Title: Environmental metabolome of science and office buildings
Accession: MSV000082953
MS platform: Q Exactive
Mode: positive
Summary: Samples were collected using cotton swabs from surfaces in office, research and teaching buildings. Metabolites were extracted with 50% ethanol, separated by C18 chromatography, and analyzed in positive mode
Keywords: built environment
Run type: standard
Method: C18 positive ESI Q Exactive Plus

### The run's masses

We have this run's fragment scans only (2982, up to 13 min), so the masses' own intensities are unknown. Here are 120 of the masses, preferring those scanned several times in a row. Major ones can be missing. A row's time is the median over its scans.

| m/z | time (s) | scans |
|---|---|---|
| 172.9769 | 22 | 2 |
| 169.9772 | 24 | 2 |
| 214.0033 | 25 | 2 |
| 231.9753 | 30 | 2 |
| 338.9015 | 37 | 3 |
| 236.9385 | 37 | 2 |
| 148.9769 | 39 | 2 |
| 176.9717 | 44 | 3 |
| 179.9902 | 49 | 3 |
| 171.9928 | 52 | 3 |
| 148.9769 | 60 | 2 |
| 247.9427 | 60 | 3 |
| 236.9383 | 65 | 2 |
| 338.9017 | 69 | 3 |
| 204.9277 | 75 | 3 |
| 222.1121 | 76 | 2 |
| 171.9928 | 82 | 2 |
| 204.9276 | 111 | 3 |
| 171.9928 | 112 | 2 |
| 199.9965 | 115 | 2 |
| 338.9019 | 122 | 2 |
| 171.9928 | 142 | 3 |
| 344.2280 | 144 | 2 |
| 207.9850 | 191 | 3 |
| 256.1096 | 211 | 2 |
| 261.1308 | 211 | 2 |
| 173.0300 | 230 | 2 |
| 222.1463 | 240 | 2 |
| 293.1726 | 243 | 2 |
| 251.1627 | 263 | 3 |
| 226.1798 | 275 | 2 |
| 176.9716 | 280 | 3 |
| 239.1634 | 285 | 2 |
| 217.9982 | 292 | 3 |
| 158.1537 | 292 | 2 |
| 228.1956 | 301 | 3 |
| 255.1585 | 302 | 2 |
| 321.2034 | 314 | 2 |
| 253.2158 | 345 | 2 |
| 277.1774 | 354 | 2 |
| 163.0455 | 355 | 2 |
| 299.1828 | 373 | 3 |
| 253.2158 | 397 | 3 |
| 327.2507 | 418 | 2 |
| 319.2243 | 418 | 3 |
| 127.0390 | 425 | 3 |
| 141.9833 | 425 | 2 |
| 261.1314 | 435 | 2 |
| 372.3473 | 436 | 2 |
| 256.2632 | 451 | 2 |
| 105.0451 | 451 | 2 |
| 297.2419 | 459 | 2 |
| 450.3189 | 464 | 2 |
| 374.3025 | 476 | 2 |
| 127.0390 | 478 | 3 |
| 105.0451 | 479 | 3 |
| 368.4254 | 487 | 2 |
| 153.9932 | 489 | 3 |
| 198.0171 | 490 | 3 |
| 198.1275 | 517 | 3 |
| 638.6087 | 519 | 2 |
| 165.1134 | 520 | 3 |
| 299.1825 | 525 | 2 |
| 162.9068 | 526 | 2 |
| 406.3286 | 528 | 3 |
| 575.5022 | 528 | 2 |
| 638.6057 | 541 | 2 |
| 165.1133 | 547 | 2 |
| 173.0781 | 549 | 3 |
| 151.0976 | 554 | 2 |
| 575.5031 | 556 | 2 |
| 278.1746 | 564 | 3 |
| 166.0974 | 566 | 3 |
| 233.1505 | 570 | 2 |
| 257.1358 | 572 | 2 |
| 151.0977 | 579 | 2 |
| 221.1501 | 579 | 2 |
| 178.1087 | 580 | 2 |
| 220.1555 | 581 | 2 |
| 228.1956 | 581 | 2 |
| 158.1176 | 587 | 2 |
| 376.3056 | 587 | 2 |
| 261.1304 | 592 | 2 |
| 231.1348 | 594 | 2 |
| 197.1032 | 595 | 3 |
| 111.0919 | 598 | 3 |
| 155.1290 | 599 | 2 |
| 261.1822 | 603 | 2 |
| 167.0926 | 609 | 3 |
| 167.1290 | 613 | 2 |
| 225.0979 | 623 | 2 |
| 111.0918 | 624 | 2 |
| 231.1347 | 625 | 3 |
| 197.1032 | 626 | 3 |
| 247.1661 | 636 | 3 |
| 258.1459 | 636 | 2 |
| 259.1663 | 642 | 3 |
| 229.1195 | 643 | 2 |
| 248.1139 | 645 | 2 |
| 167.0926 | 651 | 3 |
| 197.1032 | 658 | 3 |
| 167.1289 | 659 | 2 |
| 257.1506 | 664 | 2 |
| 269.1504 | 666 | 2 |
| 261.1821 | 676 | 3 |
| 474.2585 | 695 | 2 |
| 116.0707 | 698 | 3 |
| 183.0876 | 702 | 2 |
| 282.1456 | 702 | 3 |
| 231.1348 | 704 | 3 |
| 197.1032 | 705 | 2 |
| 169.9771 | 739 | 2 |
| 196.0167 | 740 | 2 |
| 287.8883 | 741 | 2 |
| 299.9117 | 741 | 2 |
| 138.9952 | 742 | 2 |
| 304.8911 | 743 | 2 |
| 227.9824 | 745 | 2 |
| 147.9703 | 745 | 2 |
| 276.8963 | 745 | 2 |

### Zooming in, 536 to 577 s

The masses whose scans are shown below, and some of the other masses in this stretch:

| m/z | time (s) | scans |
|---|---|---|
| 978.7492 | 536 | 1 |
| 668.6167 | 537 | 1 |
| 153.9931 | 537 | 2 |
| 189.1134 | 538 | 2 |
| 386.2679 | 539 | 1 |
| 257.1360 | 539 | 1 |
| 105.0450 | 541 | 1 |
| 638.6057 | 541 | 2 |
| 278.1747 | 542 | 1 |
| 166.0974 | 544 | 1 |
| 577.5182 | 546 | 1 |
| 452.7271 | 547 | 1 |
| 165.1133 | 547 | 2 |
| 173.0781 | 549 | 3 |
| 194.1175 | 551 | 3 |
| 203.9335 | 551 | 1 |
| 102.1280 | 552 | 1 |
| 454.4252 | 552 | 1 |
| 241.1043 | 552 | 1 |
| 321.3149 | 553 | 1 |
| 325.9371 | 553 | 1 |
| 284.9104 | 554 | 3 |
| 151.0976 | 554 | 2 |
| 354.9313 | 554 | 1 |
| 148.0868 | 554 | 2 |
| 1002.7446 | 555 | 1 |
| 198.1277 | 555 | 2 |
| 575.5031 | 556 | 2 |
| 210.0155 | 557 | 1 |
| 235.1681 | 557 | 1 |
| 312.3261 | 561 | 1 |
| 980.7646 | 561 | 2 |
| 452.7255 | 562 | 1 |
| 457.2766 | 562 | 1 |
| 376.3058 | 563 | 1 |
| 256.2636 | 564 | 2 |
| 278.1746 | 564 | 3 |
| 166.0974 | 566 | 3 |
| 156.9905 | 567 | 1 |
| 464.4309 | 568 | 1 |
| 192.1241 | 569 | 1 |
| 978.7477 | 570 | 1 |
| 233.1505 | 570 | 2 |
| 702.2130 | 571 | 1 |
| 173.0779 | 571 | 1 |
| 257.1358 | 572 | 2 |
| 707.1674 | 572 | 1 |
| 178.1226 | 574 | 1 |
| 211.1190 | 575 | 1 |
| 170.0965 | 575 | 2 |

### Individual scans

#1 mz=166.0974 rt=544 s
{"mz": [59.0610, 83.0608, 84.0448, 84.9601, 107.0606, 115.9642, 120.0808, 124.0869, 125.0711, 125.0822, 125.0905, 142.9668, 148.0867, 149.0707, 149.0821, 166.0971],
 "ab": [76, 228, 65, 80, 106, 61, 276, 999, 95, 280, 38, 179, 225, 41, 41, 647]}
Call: C8H12N3O+; most likely C8H11N3O as [M+H]+. No structure assigned.
Structure candidates for C8H11N3O [M+H]+, most likely first:
N-(2,5-dimethylpyrimidin-4-yl)acetamide, CC(=O)Nc1nc(C)ncc1C (in silico), p=0.09
CC(=O)Nc1cnc(C)nc1C (in silico), p=0.04
CC(=O)Nc1nc(C)cnc1C (in silico), p=0.04
none of these, p=0.83
Fragment ions:
166.0971: C8H12N3O+ (precursor)
149.0707: C8H9N2O+ (NH3 lost)
148.0867: C8H10N3+ (H2O lost)
125.0711: C6H9N2O+ (C2H3N lost)
124.0869: C6H10N3+ (C2H2O lost)
107.0606: C6H7N2+ (C2H5NO lost)
84.0448: C4H6NO+ (C4H6N2 lost)
83.0608: C4H7N2+ (C4H5NO lost)
59.0610: C2H7N2+

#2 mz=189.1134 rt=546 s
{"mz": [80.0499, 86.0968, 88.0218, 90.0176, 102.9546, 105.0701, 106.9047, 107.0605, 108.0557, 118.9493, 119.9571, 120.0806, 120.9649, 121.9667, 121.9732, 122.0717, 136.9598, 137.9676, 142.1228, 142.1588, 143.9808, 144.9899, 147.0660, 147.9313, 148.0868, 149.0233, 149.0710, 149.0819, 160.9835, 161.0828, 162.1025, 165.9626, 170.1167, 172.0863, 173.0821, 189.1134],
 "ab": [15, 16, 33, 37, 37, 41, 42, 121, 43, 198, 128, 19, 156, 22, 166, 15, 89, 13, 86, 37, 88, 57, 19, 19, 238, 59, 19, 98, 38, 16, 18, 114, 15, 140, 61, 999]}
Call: Tentative composition C10H13N4+. This scan alone may not settle the call.

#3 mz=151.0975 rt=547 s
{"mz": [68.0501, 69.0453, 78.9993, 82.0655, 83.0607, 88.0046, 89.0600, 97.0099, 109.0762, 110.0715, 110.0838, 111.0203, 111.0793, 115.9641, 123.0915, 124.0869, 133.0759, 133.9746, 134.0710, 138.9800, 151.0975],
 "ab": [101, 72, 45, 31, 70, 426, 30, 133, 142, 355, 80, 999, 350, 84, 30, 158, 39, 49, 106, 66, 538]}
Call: Tentative composition C7H11N4+.

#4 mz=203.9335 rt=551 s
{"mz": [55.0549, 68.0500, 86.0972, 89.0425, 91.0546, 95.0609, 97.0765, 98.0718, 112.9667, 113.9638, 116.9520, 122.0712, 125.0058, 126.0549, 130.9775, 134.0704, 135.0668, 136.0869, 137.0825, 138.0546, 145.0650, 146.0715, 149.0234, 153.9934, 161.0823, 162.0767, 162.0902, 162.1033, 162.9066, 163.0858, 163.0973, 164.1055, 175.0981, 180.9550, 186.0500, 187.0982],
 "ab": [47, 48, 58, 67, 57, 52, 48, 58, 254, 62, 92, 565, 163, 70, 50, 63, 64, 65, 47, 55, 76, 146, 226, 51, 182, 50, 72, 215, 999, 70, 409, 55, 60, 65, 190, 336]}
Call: Unknown.

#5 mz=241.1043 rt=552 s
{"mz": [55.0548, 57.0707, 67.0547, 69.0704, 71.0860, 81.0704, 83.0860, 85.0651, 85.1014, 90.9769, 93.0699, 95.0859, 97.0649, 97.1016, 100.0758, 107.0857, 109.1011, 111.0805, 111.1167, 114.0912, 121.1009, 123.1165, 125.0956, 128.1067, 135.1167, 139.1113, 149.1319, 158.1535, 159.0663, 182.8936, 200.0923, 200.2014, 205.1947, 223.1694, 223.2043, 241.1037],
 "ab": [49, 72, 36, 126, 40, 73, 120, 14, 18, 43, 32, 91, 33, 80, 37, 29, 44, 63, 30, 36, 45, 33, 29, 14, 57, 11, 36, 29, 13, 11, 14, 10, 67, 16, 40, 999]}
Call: C10H18NaO5+; most likely C10H18O5 as [M+Na]+. No structure assigned.
Fragment ions:
241.1037: C10H18NaO5+ (precursor)
159.0663: C7H11O4+ (C3H7NaO lost)
139.1113: C9H15O+
125.0956: C8H13O+
123.1165: C9H15+
121.1009: C9H13+
111.1167: C8H15+
111.0805: C7H11O+
109.1011: C8H13+
107.0857: C8H11+
97.1016: C7H13+
97.0649: C6H9O+
95.0859: C7H11+
93.0699: C7H9+
85.1014: C6H13+
85.0651: C5H9O+
83.0860: C6H11+
81.0704: C6H9+
71.0860: C5H11+
69.0704: C5H9+
67.0547: C5H7+
57.0707: C4H9+
55.0548: C4H7+

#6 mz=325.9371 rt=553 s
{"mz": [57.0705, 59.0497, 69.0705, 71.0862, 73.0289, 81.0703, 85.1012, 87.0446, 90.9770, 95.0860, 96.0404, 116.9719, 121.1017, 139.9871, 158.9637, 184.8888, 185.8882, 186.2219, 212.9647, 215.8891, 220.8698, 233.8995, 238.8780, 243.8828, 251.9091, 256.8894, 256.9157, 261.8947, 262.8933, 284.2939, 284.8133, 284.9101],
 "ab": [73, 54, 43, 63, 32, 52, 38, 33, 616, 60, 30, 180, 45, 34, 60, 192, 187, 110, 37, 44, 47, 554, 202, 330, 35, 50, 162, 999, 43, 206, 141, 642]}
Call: Likely inorganic or metal-containing ion.

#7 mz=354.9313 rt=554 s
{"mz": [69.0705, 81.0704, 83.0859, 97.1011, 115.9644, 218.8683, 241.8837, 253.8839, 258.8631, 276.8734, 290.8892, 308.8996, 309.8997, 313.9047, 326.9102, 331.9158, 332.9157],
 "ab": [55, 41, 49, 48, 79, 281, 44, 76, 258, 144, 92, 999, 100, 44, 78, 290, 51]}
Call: Likely inorganic or metal-containing ion.

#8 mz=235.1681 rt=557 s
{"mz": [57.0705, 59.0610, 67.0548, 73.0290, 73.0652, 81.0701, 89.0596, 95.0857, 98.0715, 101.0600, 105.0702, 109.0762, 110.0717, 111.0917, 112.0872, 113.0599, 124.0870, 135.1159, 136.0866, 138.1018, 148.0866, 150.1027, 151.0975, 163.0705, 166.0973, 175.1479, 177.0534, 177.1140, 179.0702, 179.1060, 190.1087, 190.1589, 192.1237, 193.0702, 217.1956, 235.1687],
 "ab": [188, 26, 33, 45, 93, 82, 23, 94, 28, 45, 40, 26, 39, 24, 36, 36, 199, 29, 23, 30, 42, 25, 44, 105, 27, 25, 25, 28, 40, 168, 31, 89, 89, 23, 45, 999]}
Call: Tentative composition C15H23O2+. This scan alone may not settle the call.

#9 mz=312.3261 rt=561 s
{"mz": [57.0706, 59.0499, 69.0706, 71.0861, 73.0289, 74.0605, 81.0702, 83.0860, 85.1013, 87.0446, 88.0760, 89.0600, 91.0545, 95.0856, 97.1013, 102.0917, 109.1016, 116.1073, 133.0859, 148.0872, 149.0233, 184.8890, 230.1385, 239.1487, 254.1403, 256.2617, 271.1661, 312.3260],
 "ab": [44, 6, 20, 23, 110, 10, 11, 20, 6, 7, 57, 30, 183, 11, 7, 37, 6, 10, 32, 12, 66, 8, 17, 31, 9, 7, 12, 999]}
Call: The ion is C20H42NO+.

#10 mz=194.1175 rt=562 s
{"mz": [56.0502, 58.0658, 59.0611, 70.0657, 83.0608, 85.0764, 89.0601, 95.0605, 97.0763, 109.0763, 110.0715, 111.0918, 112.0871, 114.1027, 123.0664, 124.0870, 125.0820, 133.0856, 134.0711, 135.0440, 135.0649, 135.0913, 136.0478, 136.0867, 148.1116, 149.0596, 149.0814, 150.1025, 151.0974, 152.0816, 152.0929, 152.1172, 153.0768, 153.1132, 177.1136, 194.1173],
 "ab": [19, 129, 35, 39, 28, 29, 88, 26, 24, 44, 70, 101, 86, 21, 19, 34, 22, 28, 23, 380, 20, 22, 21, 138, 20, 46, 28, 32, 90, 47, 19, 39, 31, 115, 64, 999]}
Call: The ion is C11H16NO2+.

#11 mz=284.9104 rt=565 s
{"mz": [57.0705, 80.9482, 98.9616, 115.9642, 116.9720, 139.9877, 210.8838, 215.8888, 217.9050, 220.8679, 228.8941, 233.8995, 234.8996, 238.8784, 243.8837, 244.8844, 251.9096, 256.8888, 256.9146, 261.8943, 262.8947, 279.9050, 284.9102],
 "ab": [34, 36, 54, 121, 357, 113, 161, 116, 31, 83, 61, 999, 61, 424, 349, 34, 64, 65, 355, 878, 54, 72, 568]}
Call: Likely inorganic or metal-containing ion.

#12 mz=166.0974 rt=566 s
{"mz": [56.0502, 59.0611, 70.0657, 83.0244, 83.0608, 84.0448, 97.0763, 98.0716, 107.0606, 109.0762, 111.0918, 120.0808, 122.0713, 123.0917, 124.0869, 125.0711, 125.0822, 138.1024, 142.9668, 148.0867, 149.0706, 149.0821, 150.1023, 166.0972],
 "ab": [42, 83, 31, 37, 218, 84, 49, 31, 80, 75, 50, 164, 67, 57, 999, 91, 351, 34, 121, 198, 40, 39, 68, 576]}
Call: C8H12N3O+; most likely C8H11N3O as [M+H]+. No structure assigned.
Structure candidates for C8H11N3O [M+H]+, most likely first:
N-(2,5-dimethylpyrimidin-4-yl)acetamide, CC(=O)Nc1nc(C)ncc1C (in silico), p=0.09
CC(=O)Nc1cnc(C)nc1C (in silico), p=0.04
CC(=O)Nc1nc(C)cnc1C (in silico), p=0.04
none of these, p=0.83
Fragment ions:
166.0972: C8H12N3O+ (precursor)
149.0706: C8H9N2O+ (NH3 lost)
148.0867: C8H10N3+ (H2O lost)
125.0711: C6H9N2O+ (C2H3N lost)
124.0869: C6H10N3+ (C2H2O lost)
123.0917: C7H11N2+ (HNCO lost)
122.0713: C6H8N3+ (C2H4O lost)
111.0918: C6H11N2+ (C2HNO lost)
109.0762: C6H9N2+ (C2H3NO lost)
107.0606: C6H7N2+ (C2H5NO lost)
97.0763: C5H9N2+ (C3H3NO lost)
84.0448: C4H6NO+ (C4H6N2 lost)
83.0608: C4H7N2+ (C4H5NO lost)
59.0611: C2H7N2+
56.0502: C3H6N+

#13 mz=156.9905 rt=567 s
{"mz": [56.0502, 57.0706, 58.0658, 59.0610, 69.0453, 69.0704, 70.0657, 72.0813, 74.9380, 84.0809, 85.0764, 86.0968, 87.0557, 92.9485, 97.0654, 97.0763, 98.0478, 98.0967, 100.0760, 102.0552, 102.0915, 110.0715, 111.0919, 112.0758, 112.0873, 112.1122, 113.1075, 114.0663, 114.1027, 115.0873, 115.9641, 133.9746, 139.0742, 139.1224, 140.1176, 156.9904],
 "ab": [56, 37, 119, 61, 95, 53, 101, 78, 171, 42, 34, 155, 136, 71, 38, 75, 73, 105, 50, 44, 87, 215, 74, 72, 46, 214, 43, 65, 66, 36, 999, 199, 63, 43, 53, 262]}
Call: Unknown.

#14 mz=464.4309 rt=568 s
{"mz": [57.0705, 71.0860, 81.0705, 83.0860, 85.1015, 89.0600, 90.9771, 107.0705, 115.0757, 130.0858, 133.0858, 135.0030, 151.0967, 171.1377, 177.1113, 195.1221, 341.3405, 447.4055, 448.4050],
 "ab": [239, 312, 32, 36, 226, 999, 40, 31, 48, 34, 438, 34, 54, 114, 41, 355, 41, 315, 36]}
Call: Tentatively 2-[2-[2-(2-octadecoxyethoxy)ethoxy]ethoxy]ethanol, CCCCCCCCCCCCCCCCCCOCCOCCOCCOCCO or a related isomer (C26H54O5, [M+NH4]+). Likely class: Organooxygen compounds.
Fragment ions:
447.4055: C26H55O5+ (NH3 lost)
195.1221: C8H19O5+
171.1377: C10H19O2+
151.0967: C6H15O4+
115.0757: C6H11O2+
85.1015: C6H13+
71.0860: C5H11+
57.0705: C4H9+

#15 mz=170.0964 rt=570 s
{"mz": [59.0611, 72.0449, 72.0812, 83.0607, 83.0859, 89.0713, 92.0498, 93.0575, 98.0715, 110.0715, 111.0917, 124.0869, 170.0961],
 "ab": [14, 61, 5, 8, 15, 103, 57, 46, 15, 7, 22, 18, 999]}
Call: The ion is C12H12N+.

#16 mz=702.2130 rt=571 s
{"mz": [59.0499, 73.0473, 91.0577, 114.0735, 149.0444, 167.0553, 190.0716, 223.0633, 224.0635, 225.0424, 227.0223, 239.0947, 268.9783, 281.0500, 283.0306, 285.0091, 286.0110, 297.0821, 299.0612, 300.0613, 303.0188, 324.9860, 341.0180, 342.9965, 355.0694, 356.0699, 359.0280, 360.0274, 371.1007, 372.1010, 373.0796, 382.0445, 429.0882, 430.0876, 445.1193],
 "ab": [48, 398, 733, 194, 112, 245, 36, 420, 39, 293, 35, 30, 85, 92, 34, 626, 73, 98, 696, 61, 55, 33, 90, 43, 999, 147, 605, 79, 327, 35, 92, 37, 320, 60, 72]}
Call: Likely siloxane background ion.

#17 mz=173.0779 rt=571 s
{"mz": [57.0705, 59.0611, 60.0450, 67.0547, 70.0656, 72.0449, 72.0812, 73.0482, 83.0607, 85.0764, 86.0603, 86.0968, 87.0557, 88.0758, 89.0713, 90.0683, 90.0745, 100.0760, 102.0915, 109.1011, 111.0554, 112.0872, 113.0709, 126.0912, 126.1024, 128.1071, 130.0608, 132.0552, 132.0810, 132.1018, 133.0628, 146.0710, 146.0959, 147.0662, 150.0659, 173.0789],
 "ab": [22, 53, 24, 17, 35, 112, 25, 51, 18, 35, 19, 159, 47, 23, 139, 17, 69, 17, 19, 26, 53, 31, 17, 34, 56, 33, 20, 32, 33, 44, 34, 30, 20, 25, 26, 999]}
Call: Small ions: 113.0709 C5H9N2O+, 112.0872 C5H10N3+, 111.0554 C5H7N2O+, 100.0760 C5H10NO+, 57.0705 C4H9+.

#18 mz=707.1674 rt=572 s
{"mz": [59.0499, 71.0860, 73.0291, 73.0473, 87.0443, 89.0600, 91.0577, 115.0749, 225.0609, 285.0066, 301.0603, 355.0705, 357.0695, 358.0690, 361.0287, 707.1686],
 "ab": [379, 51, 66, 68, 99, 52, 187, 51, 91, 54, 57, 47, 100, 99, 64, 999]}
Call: Small ions: 89.0600 C4H9O2+, 87.0443 C4H7O2+, 73.0291 C3H5O2+, 71.0860 C5H11+, 59.0499 C3H7O+.

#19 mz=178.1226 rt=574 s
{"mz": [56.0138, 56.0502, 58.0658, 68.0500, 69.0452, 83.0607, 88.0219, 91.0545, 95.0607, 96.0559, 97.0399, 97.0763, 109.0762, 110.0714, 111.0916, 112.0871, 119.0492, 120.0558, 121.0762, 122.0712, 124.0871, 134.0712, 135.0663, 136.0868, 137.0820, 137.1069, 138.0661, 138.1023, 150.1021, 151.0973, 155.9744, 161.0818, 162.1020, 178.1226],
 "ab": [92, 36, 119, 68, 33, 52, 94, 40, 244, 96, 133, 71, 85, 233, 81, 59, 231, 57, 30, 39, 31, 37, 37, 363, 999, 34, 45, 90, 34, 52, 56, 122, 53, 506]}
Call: Tentative composition C11H16NO+.

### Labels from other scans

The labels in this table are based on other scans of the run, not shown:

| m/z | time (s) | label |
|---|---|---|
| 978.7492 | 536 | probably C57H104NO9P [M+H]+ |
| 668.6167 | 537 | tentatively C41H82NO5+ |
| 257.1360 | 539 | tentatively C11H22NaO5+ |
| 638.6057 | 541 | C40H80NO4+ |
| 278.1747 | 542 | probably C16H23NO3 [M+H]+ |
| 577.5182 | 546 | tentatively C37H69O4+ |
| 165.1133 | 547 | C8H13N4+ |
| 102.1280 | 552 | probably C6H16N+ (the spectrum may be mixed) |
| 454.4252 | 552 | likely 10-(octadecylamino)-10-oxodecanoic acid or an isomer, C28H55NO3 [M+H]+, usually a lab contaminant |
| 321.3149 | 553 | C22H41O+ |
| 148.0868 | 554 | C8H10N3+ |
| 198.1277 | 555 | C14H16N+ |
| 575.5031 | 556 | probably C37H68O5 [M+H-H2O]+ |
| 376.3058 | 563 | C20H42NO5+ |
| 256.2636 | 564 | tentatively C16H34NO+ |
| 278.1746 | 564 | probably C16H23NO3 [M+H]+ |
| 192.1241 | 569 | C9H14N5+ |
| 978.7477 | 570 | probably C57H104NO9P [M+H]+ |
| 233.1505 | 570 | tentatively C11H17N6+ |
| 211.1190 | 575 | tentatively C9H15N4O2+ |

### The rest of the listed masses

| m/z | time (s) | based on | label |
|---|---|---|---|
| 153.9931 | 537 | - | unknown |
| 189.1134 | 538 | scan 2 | tentatively C10H13N4+ |
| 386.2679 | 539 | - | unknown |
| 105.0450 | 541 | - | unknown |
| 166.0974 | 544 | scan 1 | probably C8H11N3O [M+H]+ |
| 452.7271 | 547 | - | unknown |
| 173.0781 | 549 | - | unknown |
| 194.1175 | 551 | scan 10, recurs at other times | probably C11H16NO2+ (perhaps background, or a peak's tail) |
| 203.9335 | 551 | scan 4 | unknown |
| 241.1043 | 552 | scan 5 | probably C10H18O5 [M+Na]+ |
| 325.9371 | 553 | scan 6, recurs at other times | probably an inorganic or metal-containing ion (perhaps background, or a peak's tail) |
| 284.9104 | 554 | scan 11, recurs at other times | probably an inorganic or metal-containing ion (perhaps background, or a peak's tail) |
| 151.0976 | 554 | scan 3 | tentatively C7H11N4+ |
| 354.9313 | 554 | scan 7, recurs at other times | probably an inorganic or metal-containing ion (perhaps background, or a peak's tail) |
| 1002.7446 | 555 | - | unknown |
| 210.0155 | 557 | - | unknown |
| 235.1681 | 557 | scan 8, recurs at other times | tentatively C15H23O2+ (perhaps background, or a peak's tail) |
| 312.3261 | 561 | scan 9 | probably C20H42NO+ |
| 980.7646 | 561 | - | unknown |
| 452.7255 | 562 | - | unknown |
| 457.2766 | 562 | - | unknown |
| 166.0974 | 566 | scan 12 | probably C8H11N3O [M+H]+ |
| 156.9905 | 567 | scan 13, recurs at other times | unknown (perhaps background, or a peak's tail) |
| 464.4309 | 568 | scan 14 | tentatively 2-[2-[2-(2-octadecoxyethoxy)ethoxy]ethoxy]ethanol or an isomer, C26H54O5 [M+NH4]+, usually a lab contaminant |
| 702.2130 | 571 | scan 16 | probably a siloxane background ion |
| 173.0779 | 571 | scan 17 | unknown |
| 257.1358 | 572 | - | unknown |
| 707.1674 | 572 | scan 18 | unknown |
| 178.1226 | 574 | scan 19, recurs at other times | tentatively C11H16NO+ (perhaps background, or a peak's tail) |
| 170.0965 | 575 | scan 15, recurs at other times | probably C12H12N+ (perhaps background, or a peak's tail) |